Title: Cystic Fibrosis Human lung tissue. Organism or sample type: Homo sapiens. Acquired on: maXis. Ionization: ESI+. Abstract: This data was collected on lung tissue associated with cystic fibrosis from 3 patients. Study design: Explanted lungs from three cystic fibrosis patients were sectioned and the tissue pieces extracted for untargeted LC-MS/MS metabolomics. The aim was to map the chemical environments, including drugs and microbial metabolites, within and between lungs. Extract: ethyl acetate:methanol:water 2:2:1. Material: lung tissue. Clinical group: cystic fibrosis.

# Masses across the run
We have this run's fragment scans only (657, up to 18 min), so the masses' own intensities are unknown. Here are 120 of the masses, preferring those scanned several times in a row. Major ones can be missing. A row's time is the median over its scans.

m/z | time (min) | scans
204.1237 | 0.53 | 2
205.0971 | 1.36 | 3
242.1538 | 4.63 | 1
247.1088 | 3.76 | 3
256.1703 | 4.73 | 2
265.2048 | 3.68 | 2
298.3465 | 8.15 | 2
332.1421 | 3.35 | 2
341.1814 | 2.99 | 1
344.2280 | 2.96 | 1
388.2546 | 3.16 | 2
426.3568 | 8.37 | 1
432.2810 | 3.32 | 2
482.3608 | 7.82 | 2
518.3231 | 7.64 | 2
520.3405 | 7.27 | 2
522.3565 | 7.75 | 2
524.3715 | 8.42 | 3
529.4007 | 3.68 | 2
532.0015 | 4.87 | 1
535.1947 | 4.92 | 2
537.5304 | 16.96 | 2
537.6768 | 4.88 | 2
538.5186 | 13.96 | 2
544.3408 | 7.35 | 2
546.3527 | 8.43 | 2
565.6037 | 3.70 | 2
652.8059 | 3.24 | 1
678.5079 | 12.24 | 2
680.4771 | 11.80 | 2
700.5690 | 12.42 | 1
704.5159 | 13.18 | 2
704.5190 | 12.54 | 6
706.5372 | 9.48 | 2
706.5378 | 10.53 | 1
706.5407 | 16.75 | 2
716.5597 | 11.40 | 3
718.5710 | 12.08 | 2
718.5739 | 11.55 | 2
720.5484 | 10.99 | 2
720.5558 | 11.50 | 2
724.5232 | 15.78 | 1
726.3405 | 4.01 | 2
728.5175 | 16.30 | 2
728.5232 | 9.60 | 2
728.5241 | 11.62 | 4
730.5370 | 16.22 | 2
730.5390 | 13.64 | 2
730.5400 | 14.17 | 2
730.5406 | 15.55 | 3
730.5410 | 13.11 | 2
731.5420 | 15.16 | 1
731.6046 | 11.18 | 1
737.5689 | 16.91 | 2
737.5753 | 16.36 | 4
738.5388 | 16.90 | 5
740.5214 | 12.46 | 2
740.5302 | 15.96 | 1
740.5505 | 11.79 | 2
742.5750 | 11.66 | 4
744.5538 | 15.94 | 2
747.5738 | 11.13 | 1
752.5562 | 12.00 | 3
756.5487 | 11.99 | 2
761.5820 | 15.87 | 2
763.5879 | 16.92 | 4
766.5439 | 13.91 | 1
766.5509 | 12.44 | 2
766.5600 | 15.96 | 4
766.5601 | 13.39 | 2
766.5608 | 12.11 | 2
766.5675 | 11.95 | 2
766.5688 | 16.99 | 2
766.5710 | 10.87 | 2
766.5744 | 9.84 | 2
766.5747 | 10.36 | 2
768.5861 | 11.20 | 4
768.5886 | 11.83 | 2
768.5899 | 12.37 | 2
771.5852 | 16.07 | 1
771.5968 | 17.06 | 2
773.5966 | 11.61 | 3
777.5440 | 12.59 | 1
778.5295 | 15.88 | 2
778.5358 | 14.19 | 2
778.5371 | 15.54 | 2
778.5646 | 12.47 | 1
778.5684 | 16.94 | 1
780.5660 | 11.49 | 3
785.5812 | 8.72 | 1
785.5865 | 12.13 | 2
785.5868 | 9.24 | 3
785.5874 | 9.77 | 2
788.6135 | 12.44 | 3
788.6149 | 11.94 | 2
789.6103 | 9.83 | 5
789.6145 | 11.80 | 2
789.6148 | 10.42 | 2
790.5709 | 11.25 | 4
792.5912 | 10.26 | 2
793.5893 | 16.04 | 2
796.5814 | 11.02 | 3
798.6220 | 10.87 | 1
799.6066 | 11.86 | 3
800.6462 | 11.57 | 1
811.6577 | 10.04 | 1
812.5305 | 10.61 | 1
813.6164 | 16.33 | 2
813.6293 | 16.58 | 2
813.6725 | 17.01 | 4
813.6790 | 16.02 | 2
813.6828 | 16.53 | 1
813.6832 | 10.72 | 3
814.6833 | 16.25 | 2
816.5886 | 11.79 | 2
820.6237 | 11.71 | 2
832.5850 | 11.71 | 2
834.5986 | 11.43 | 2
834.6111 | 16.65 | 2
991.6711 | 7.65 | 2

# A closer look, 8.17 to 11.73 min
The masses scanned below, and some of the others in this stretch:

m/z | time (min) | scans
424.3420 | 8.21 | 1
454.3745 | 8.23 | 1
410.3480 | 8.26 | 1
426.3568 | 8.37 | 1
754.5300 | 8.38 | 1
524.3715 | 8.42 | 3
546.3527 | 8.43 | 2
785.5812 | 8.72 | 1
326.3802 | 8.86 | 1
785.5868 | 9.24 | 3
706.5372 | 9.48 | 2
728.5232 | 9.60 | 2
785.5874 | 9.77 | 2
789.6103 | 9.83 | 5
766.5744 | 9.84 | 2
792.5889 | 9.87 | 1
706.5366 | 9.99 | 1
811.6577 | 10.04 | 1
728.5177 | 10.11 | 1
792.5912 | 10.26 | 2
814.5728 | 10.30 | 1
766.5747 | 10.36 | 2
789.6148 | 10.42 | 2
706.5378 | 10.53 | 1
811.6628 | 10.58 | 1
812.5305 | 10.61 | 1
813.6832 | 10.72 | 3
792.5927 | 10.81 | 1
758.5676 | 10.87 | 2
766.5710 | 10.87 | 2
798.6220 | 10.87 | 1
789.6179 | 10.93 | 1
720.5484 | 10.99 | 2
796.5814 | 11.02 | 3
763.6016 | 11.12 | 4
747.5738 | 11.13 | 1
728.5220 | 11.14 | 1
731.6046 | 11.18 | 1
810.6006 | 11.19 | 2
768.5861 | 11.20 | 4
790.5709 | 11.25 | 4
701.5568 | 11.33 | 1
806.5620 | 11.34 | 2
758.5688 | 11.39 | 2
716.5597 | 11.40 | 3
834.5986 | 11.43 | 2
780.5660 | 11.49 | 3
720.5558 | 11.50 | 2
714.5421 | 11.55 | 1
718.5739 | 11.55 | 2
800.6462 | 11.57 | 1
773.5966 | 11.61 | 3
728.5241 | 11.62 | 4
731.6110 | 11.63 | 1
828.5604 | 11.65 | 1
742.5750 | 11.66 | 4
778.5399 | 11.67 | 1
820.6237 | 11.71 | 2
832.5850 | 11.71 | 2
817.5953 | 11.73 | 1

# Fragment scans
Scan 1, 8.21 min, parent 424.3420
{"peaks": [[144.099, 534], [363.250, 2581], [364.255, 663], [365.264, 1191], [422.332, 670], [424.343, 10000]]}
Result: Best ion formula, uncertain: C25H46NO4+. A better scan would help confirm this.

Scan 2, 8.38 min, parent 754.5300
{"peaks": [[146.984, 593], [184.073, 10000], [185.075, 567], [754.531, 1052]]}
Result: A weak lead: PC 34:4, C42H76NO8P, [M+H]+.
Assigned peaks: 146.984 = C4H4O4P+

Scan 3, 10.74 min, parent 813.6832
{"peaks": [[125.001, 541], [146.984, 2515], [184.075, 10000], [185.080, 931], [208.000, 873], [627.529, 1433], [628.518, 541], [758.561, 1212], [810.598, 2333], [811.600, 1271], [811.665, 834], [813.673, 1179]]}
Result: Ion C47H94N2O6P+, likely [M+H]+ of C47H93N2O6P; structure open. Likely class: Sphingolipids.
Assigned peaks: 208.000 = C5H7NO6P+; 146.984 = C4H4O4P+

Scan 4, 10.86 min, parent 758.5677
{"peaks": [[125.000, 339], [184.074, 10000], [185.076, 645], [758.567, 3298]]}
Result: PC 34:2, C42H80NO8P, [M+H]+; phosphatidylcholine by its class-specific fragments.

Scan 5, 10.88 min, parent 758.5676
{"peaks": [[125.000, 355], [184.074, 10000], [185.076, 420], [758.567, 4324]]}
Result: [M+H]+ of PC 34:2, C42H80NO8P.

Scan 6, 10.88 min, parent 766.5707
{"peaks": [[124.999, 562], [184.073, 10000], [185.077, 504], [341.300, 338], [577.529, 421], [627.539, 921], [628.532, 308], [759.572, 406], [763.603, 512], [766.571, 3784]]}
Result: [M+H]+ of PC O-36:5, C44H80NO7P (rule-based lipid annotation).
Assigned peaks: 766.571 = precursor; 627.539 = C41H71O4+; 577.529 = C34H74O4P+

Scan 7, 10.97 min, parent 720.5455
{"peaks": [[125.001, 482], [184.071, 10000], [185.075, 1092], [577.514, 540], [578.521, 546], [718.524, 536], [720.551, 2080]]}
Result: Best ion formula, uncertain: C39H79NO8P+. A better scan would help confirm this.

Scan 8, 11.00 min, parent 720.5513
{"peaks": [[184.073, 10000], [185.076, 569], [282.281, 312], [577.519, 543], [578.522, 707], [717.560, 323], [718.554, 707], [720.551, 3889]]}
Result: phosphatidylcholine; PC 31:0; C39H78NO8P; [M+H]+.

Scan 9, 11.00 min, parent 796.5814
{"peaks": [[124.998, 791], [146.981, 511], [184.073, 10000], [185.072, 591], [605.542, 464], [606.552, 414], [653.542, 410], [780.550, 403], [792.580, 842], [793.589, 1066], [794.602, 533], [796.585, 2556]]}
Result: Best ion formula, uncertain: C45H83NO8P+.
Assigned peaks: 796.585 = precursor; 780.550 = C44H79NO8P+

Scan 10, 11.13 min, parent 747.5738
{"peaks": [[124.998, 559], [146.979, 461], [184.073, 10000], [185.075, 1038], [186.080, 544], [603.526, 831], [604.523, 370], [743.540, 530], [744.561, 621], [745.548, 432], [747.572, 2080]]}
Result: [M+H]+ of PC 33:1, C41H80NO8P. The selected precursor is its M+1 isotope peak.

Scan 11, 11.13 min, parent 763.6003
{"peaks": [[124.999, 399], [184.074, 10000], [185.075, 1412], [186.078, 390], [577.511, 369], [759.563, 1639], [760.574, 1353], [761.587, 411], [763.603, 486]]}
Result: Best formula C41H83N2O8P as [M+H]+; not identified further.

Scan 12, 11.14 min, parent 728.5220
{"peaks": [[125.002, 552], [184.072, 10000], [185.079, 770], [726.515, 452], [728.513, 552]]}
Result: Ion C40H75NO8P+, likely [M+H]+ of C40H74NO8P; structure open. Likely class: Glycerophospholipids.

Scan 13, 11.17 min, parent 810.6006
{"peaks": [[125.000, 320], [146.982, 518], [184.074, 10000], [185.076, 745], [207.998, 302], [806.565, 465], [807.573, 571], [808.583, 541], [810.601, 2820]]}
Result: Ion C46H85NO8P+, likely [M+H]+ of C46H84NO8P; structure open. Likely class: Glycerophospholipids.

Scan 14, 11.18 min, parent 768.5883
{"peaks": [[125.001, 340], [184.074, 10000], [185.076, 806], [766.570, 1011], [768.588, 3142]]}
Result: Lipid: PC O-36:4 (C44H82NO7P, [M+H]+).

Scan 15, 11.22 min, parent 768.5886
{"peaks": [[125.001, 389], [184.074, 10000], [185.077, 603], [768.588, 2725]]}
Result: [M+H]+ of PC O-36:4, C44H82NO7P (rule-based lipid annotation). Only the total of carbons and double bonds is known.

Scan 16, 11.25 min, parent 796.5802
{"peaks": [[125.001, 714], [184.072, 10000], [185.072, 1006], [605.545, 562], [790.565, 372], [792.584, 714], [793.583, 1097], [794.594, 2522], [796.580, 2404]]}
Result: Best ion formula, uncertain: C45H83NO8P+.

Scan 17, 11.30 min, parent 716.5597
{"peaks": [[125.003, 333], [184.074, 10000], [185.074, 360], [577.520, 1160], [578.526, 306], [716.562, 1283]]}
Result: [M+H]+ of PC O-32:2, C40H78NO7P (rule-based lipid annotation). Only the total of carbons and double bonds is known.
Assigned peaks: 716.562 = precursor; 577.520 = C37H69O4+

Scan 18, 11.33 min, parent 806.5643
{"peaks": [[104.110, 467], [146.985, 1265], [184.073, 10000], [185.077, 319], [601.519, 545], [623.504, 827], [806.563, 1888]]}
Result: Ion C46H81NO8P+, likely [M+H]+ of C46H80NO8P; structure open. Likely class: Glycerophospholipids.
Assigned peaks: 806.563 = precursor; 146.985 = C4H4O4P+

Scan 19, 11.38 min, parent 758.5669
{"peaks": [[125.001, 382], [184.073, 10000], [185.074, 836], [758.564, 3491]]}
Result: Level 3: PC 34:2 | C42H80NO8P | [M+H]+.

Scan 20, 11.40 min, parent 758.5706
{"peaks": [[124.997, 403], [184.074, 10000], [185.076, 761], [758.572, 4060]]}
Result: Fragments are those of a phosphatidylcholine. Mass fits PC 34:2, C42H80NO8P, as [M+H]+.

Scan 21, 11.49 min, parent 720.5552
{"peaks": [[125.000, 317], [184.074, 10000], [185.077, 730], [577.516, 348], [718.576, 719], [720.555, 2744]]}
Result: PC 31:0, C39H78NO8P, [M+H]+; phosphatidylcholine by its class-specific fragments.

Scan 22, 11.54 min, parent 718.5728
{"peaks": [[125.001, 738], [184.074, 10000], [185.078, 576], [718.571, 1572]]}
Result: ether phosphatidylcholine; PC O-32:1; C40H80NO7P; [M+H]+.

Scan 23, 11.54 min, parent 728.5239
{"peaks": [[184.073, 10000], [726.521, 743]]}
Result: Best ion formula, uncertain: C40H75NO8P+. Likely class: Glycerophospholipids.

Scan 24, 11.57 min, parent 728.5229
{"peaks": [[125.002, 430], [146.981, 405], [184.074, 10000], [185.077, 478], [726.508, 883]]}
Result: Ion C40H75NO8P+, likely [M+H]+ of C40H74NO8P; structure open. Likely class: Glycerophospholipids.

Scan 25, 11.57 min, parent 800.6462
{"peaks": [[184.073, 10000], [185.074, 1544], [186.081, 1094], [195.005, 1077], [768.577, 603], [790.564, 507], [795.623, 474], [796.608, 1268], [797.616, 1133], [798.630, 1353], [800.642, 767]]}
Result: A weak lead: PC O-38:2, C46H90NO7P, [M+H]+. A better scan would help confirm this.
Assigned peaks: 195.005 = C5H8O6P+

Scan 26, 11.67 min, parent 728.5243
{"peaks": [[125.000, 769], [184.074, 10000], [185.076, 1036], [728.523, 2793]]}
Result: Ion C40H75NO8P+, likely [M+H]+ of C40H74NO8P; structure open. Likely class: Glycerophospholipids.

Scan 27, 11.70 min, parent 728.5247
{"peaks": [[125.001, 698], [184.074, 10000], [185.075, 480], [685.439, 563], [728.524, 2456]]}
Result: Ion C40H75NO8P+, likely [M+H]+ of C40H74NO8P; structure open. Likely class: Glycerophospholipids.

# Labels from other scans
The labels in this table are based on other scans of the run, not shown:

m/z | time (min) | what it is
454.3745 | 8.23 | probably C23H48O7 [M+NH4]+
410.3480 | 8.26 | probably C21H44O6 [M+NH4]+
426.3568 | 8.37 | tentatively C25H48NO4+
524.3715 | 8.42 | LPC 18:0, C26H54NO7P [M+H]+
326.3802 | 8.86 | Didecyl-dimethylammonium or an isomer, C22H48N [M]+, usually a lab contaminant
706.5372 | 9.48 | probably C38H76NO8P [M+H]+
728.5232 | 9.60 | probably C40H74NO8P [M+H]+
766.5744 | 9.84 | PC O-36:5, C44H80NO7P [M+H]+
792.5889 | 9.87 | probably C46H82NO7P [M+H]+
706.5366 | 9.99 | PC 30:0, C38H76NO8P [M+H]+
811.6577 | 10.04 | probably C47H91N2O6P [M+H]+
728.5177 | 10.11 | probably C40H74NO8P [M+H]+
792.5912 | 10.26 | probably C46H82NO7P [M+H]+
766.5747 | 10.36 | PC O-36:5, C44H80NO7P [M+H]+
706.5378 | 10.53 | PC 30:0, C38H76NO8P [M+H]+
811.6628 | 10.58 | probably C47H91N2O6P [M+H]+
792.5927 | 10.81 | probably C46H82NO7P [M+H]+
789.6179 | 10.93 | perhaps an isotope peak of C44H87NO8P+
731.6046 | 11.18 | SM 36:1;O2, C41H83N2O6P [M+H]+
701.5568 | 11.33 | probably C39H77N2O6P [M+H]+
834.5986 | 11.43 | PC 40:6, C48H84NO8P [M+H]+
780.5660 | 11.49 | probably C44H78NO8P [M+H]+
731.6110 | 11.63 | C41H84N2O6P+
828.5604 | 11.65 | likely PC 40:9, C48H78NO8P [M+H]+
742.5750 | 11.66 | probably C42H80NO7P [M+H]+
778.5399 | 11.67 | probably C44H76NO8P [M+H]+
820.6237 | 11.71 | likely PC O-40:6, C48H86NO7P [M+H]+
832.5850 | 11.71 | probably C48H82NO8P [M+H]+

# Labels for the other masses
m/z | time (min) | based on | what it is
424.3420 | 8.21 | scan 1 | tentatively C25H46NO4+
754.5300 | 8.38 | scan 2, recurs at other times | tentatively PC 34:4, C42H76NO8P [M+H]+ (perhaps background, or a peak's tail)
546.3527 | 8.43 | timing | probably [M+Na]+ of the molecule that gives 524.3715 (LPC 18:0)
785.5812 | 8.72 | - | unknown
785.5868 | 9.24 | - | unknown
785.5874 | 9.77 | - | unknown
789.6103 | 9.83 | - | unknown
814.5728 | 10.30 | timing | probably [M+Na]+ of the molecule that gives 792.5912 (C46H82NO7P)
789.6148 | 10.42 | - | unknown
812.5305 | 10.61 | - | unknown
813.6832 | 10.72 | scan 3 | probably C47H93N2O6P [M+H]+
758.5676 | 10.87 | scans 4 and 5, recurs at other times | PC 34:2, C42H80NO8P [M+H]+ (perhaps background, or a peak's tail)
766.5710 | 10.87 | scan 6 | PC O-36:5, C44H80NO7P [M+H]+
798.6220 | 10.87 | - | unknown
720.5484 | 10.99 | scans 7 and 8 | PC 31:0, C39H78NO8P [M+H]+
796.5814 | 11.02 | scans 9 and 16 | tentatively C45H83NO8P+
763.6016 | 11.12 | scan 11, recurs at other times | probably C41H83N2O8P [M+H]+ (perhaps background, or a peak's tail)
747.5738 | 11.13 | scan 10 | perhaps an isotope peak of C41H81NO8P+
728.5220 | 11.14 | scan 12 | probably C40H74NO8P [M+H]+
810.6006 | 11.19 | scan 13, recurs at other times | probably C46H84NO8P [M+H]+ (perhaps background, or a peak's tail)
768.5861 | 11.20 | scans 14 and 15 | PC O-36:4, C44H82NO7P [M+H]+
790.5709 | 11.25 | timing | probably [M+Na]+ of the molecule that gives 768.5861 (PC O-36:4)
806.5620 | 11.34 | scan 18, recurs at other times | probably C46H80NO8P [M+H]+ (perhaps background, or a peak's tail)
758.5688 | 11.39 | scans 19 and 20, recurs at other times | PC 34:2, C42H80NO8P [M+H]+ (perhaps background, or a peak's tail)
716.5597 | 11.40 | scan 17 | PC O-32:2, C40H78NO7P [M+H]+
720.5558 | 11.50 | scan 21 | PC 31:0, C39H78NO8P [M+H]+
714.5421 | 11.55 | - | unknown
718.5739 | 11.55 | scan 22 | PC O-32:1, C40H80NO7P [M+H]+
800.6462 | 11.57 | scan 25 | tentatively PC O-38:2, C46H90NO7P [M+H]+
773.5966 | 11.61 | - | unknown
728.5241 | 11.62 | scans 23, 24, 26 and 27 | probably C40H74NO8P [M+H]+
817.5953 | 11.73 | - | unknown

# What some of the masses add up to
- At 8.42 min, 2 masses probably come from one molecule, LPC 18:0 (C26H54NO7P): 524.3715 [M+H]+ and 546.3527 [M+Na]+.
- At 10.26 min, 2 masses probably come from one molecule, C46H82NO7P: 792.5912 [M+H]+ and 814.5728 [M+Na]+.
- At 11.20 min, 2 masses probably come from one molecule, PC O-36:4 (C44H82NO7P): 768.5861 [M+H]+ and 790.5709 [M+Na]+.